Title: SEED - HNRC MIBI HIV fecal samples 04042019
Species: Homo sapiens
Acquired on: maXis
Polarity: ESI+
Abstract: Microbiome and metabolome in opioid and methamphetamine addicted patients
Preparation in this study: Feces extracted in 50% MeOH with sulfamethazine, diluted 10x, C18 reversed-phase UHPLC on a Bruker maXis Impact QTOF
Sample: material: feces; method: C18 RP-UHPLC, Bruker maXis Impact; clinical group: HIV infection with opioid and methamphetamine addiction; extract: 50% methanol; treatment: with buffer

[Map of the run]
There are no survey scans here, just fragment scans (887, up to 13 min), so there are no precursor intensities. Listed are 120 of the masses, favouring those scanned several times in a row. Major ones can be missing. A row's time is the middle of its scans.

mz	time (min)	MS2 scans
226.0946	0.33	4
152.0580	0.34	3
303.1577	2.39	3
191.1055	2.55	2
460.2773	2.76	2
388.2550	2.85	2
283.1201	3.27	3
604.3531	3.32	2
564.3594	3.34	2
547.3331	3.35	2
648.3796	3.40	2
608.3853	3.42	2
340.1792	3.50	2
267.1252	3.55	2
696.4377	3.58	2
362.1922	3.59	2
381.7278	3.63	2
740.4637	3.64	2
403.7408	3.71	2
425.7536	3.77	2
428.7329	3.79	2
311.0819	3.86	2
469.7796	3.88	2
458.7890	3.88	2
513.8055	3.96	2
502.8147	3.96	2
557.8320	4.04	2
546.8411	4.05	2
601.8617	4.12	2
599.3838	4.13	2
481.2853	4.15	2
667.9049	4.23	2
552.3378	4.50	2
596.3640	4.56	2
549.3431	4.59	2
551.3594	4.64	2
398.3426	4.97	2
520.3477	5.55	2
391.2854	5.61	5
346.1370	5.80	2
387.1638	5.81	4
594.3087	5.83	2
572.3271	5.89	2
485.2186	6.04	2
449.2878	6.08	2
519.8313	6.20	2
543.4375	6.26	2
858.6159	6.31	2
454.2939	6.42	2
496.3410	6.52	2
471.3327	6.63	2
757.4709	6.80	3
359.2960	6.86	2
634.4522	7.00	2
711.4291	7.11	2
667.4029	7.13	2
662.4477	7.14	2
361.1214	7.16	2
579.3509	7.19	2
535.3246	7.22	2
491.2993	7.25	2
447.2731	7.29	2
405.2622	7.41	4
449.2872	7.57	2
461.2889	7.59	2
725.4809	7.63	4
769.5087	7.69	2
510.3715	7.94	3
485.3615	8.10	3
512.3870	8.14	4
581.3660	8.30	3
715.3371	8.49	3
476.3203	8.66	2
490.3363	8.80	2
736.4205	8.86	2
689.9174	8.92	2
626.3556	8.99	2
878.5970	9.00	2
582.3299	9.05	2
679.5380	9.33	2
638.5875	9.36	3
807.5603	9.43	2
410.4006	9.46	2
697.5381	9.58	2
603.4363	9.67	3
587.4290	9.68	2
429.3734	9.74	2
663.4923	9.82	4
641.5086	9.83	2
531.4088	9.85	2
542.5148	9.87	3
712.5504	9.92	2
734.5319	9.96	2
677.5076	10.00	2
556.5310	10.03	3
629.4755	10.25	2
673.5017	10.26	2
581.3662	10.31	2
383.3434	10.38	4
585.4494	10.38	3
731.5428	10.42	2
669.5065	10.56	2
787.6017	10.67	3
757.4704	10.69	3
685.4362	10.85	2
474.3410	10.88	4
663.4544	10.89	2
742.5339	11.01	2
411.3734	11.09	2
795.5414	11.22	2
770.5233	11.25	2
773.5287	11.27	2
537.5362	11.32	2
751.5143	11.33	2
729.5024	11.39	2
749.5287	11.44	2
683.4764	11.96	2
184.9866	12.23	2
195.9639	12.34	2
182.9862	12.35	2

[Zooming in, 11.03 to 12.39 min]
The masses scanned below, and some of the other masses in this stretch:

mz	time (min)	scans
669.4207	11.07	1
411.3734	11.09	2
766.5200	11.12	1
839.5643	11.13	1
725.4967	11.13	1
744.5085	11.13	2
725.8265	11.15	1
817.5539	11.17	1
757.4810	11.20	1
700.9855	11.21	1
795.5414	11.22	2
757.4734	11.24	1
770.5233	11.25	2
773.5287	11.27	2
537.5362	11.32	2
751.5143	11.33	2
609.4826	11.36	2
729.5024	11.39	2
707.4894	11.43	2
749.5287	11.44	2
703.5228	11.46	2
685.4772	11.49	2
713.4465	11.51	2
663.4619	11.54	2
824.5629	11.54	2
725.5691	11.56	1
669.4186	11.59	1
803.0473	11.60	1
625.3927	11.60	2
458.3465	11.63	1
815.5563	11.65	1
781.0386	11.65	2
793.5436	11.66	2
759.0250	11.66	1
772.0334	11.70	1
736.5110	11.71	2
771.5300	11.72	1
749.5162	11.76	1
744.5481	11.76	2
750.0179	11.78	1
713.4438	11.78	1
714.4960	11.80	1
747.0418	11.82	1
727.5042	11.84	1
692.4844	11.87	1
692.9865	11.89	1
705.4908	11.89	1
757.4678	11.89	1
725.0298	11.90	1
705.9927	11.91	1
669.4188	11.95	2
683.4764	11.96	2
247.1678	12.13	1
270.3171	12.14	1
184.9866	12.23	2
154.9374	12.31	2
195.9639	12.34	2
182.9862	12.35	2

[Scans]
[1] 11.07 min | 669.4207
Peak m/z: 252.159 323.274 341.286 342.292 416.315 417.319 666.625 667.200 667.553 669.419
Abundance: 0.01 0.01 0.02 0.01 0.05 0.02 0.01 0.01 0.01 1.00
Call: Tentative composition C34H62NaO11+. This ion alone may not settle the call.

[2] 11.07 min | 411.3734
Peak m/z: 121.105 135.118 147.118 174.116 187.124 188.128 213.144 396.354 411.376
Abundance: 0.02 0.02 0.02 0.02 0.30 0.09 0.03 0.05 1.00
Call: Tentative composition C28H47N2+. A better scan would help confirm this.
Peak assignments: 135.118 = C10H15+; 147.118 = C11H15+; 187.124 = C12H15N2+; 396.354 = C27H44N2+•; 411.376 = C28H47N2+ (precursor)

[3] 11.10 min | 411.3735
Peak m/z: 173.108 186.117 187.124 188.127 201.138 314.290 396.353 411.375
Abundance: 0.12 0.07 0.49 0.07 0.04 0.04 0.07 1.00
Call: Tentative composition C28H47N2+. A better scan would help confirm this.
Peak assignments: 173.108 = C11H13N2+; 186.117 = C12H14N2+•; 187.124 = C12H15N2+; 396.353 = C27H44N2+•; 411.375 = C28H47N2+ (precursor)

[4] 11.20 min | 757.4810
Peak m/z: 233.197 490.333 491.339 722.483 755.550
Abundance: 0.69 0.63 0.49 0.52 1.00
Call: Tentative composition C39H70N2O10P+. A better scan would help confirm this.

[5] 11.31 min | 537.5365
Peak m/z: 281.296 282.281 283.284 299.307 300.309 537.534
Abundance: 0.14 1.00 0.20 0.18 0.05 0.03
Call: Tentatively N-[2-(hexadecanoylamino)ethyl]hexadecanamide, CCCCCCCCCCCCCCCC(=O)NCCNC(=O)CCCCCCCCCCCCCCC or a related isomer (C34H68N2O2, [M+H]+).
Peak assignments: 281.296 = C18H37N2+; 282.281 = C18H36NO+; 299.307 = C18H39N2O+; 537.534 = C34H69N2O2+ (precursor)

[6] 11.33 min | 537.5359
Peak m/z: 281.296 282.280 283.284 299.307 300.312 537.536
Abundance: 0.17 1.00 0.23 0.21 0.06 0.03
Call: Tentatively N-[2-(hexadecanoylamino)ethyl]hexadecanamide, CCCCCCCCCCCCCCCC(=O)NCCNC(=O)CCCCCCCCCCCCCCC or a related isomer (C34H68N2O2, [M+H]+). Likely class: Fatty Acyls.
Peak assignments: 281.296 = C18H37N2+; 282.280 = C18H36NO+; 299.307 = C18H39N2O+; 537.536 = C34H69N2O2+ (precursor)

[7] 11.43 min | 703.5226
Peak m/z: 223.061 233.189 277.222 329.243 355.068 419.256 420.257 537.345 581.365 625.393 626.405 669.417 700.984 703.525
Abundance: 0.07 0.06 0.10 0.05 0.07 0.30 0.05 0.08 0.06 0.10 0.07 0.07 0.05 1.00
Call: Tentative composition C39H72N2NaO7+. A better scan would help confirm this.

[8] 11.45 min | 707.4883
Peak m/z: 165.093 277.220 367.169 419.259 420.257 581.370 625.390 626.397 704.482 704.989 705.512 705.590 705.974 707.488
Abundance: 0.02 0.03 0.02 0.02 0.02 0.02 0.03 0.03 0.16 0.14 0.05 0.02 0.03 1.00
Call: Tentative composition C45H71O2S2+. A better scan would help confirm this.

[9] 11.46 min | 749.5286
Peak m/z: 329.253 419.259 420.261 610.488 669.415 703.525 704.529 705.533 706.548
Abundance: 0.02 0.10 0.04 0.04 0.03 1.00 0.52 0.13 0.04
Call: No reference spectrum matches. Ranked ion formulas (unconfirmed): C42H73N2O9+ 0.26; C49H69N2O4+ 0.15. Mass differences fit CH2O2 to 703.525.

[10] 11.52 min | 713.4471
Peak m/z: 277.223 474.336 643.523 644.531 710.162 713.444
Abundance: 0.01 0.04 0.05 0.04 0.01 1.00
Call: Tentative composition C36H66NaO12+. This ion alone may not settle the call.

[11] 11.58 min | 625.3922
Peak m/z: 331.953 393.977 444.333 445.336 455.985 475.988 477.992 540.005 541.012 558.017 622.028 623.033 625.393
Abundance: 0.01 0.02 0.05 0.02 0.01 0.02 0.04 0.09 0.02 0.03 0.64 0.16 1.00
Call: Composition C32H58NaO10+; not identified further. This ion alone may not settle the call.

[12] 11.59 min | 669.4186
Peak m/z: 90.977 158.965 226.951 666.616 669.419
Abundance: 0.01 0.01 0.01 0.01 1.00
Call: Tentative composition C34H62NaO11+. This ion alone may not settle the call.

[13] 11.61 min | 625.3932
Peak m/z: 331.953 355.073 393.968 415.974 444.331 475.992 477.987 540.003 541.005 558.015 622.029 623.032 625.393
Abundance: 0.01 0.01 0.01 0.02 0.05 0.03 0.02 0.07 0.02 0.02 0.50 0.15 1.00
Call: Composition C32H58NaO10+; not identified further. This ion alone may not settle the call.

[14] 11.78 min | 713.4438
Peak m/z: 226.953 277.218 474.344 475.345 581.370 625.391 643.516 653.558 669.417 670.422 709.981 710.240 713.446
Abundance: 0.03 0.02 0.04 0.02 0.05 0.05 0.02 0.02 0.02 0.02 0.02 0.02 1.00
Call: Tentative composition C36H66NaO12+. This ion alone may not settle the call.

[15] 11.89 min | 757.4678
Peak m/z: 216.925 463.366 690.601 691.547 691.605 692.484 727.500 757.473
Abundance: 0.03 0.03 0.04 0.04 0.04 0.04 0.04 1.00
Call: Tentative composition C38H70NaO13+. This ion alone may not settle the call.

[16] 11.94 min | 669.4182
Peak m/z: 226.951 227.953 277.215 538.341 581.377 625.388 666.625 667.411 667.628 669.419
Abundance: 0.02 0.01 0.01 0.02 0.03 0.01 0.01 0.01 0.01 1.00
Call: Tentative composition C34H62NaO11+. This ion alone may not settle the call.

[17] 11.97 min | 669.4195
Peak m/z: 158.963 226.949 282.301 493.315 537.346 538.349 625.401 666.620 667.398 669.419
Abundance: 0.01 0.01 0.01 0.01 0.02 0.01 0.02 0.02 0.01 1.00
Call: Composition C34H62NaO11+; not identified further. This ion alone may not settle the call.

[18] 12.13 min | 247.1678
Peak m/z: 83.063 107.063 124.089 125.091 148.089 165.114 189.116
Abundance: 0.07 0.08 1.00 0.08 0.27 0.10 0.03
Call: Tentative composition C12H19N6+.
Peak assignments: 124.089 = C6H10N3+ (loss of C6H9N3); 148.089 = C8H10N3+ (loss of C4H9N3); 165.114 = C8H13N4+ (loss of C4H6N2)

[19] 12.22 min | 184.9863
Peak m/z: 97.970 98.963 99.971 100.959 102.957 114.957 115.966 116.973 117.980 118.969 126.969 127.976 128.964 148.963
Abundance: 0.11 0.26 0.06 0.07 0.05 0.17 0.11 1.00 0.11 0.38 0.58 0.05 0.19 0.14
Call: Reads as inorganic or metal-containing ion.

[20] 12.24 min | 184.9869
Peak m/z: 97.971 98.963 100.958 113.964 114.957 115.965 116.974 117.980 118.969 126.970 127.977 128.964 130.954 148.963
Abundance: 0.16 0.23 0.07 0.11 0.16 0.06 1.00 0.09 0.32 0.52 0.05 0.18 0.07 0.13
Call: Reads as inorganic or metal-containing ion.

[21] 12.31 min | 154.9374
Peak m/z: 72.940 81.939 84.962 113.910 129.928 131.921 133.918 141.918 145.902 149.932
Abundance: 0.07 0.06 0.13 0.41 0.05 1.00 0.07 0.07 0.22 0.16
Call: Reads as inorganic or metal-containing ion.

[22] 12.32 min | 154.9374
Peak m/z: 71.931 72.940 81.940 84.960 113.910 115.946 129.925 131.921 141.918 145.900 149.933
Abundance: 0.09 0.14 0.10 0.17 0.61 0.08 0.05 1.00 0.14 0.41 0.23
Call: Reads as inorganic or metal-containing ion.

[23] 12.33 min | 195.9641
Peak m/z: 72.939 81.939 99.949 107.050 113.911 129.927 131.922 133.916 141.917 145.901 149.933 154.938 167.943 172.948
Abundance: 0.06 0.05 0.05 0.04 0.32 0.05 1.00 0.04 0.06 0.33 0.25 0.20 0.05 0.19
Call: Reads as inorganic or metal-containing ion.

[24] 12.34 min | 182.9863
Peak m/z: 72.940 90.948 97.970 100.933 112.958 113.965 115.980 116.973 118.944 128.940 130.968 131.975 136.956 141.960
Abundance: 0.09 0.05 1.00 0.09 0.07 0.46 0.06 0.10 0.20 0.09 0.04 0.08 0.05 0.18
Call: Reads as inorganic or metal-containing ion.

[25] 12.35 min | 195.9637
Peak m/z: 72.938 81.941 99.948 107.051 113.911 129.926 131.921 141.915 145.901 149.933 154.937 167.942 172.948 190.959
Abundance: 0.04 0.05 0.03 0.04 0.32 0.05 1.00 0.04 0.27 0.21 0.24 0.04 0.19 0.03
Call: Reads as inorganic or metal-containing ion.

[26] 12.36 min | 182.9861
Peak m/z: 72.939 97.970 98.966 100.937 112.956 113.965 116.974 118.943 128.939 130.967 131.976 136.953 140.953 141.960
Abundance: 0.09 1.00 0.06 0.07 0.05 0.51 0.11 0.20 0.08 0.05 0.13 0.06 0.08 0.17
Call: Reads as inorganic or metal-containing ion.

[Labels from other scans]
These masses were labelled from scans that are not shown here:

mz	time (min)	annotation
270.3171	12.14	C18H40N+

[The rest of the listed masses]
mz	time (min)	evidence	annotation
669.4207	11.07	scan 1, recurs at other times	tentatively C34H62NaO11+ (perhaps background, or a peak's tail)
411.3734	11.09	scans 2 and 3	tentatively C28H47N2+
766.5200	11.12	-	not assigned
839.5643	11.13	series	likely a PEG-type polymer or detergent, in a series 44.026 Da apart in neutral mass
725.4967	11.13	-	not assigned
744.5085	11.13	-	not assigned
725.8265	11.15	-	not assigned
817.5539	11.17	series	likely a PEG-type polymer or detergent, in a series 44.026 Da apart in neutral mass
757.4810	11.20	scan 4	tentatively C39H70N2O10P+
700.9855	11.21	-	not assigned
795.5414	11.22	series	likely a PEG-type polymer or detergent, in a series 44.026 Da apart in neutral mass
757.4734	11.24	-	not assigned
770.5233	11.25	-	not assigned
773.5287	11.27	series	likely a PEG-type polymer or detergent, in a series 44.026 Da apart in neutral mass
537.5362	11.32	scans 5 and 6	tentatively N-[2-(hexadecanoylamino)ethyl]hexadecanamide or an isomer, C34H68N2O2 [M+H]+, usually a lab contaminant
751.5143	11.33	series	likely a PEG-type polymer or detergent, in a series 44.026 Da apart in neutral mass
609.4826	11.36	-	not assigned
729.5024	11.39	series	likely a PEG-type polymer or detergent, in a series 44.026 Da apart in neutral mass
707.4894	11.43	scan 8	tentatively C45H71O2S2+, in a PEG-type series, so probably a contaminant
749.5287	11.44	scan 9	not assigned
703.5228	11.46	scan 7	tentatively C39H72N2NaO7+
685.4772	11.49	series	likely a PEG-type polymer or detergent, in a series 44.026 Da apart in neutral mass
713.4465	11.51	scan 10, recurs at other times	tentatively C36H66NaO12+ (perhaps background, or a peak's tail)
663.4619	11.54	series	likely a PEG-type polymer or detergent, in a series 44.026 Da apart in neutral mass
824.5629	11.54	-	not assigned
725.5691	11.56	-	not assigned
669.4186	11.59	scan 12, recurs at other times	tentatively C34H62NaO11+ (perhaps background, or a peak's tail)
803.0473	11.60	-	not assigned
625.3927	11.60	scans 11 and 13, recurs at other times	probably C32H58NaO10+ (perhaps background, or a peak's tail)
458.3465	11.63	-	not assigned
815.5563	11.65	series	likely a PEG-type polymer or detergent, in a series 44.026 Da apart in neutral mass
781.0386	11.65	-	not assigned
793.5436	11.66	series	likely a PEG-type polymer or detergent, in a series 44.026 Da apart in neutral mass
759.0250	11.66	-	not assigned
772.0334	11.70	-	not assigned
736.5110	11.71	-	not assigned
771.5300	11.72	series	likely a PEG-type polymer or detergent, in a series 44.026 Da apart in neutral mass
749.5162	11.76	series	likely a PEG-type polymer or detergent, in a series 44.026 Da apart in neutral mass
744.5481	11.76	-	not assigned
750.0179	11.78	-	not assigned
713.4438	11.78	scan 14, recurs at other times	tentatively C36H66NaO12+ (perhaps background, or a peak's tail)
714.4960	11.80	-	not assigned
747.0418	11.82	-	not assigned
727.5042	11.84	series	likely a PEG-type polymer or detergent, in a series 44.026 Da apart in neutral mass
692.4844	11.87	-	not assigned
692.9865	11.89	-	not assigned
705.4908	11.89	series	likely a PEG-type polymer or detergent, in a series 44.026 Da apart in neutral mass
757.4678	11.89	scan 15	tentatively C38H70NaO13+
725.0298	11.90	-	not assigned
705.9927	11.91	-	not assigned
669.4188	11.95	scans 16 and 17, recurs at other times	tentatively C34H62NaO11+ (perhaps background, or a peak's tail)
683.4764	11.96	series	likely a PEG-type polymer or detergent, in a series 44.026 Da apart in neutral mass
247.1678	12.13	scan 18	tentatively C12H19N6+
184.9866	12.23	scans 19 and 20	probably an inorganic or metal-containing ion
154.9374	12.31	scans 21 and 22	probably an inorganic or metal-containing ion
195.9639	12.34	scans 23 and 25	probably an inorganic or metal-containing ion
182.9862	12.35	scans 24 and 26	probably an inorganic or metal-containing ion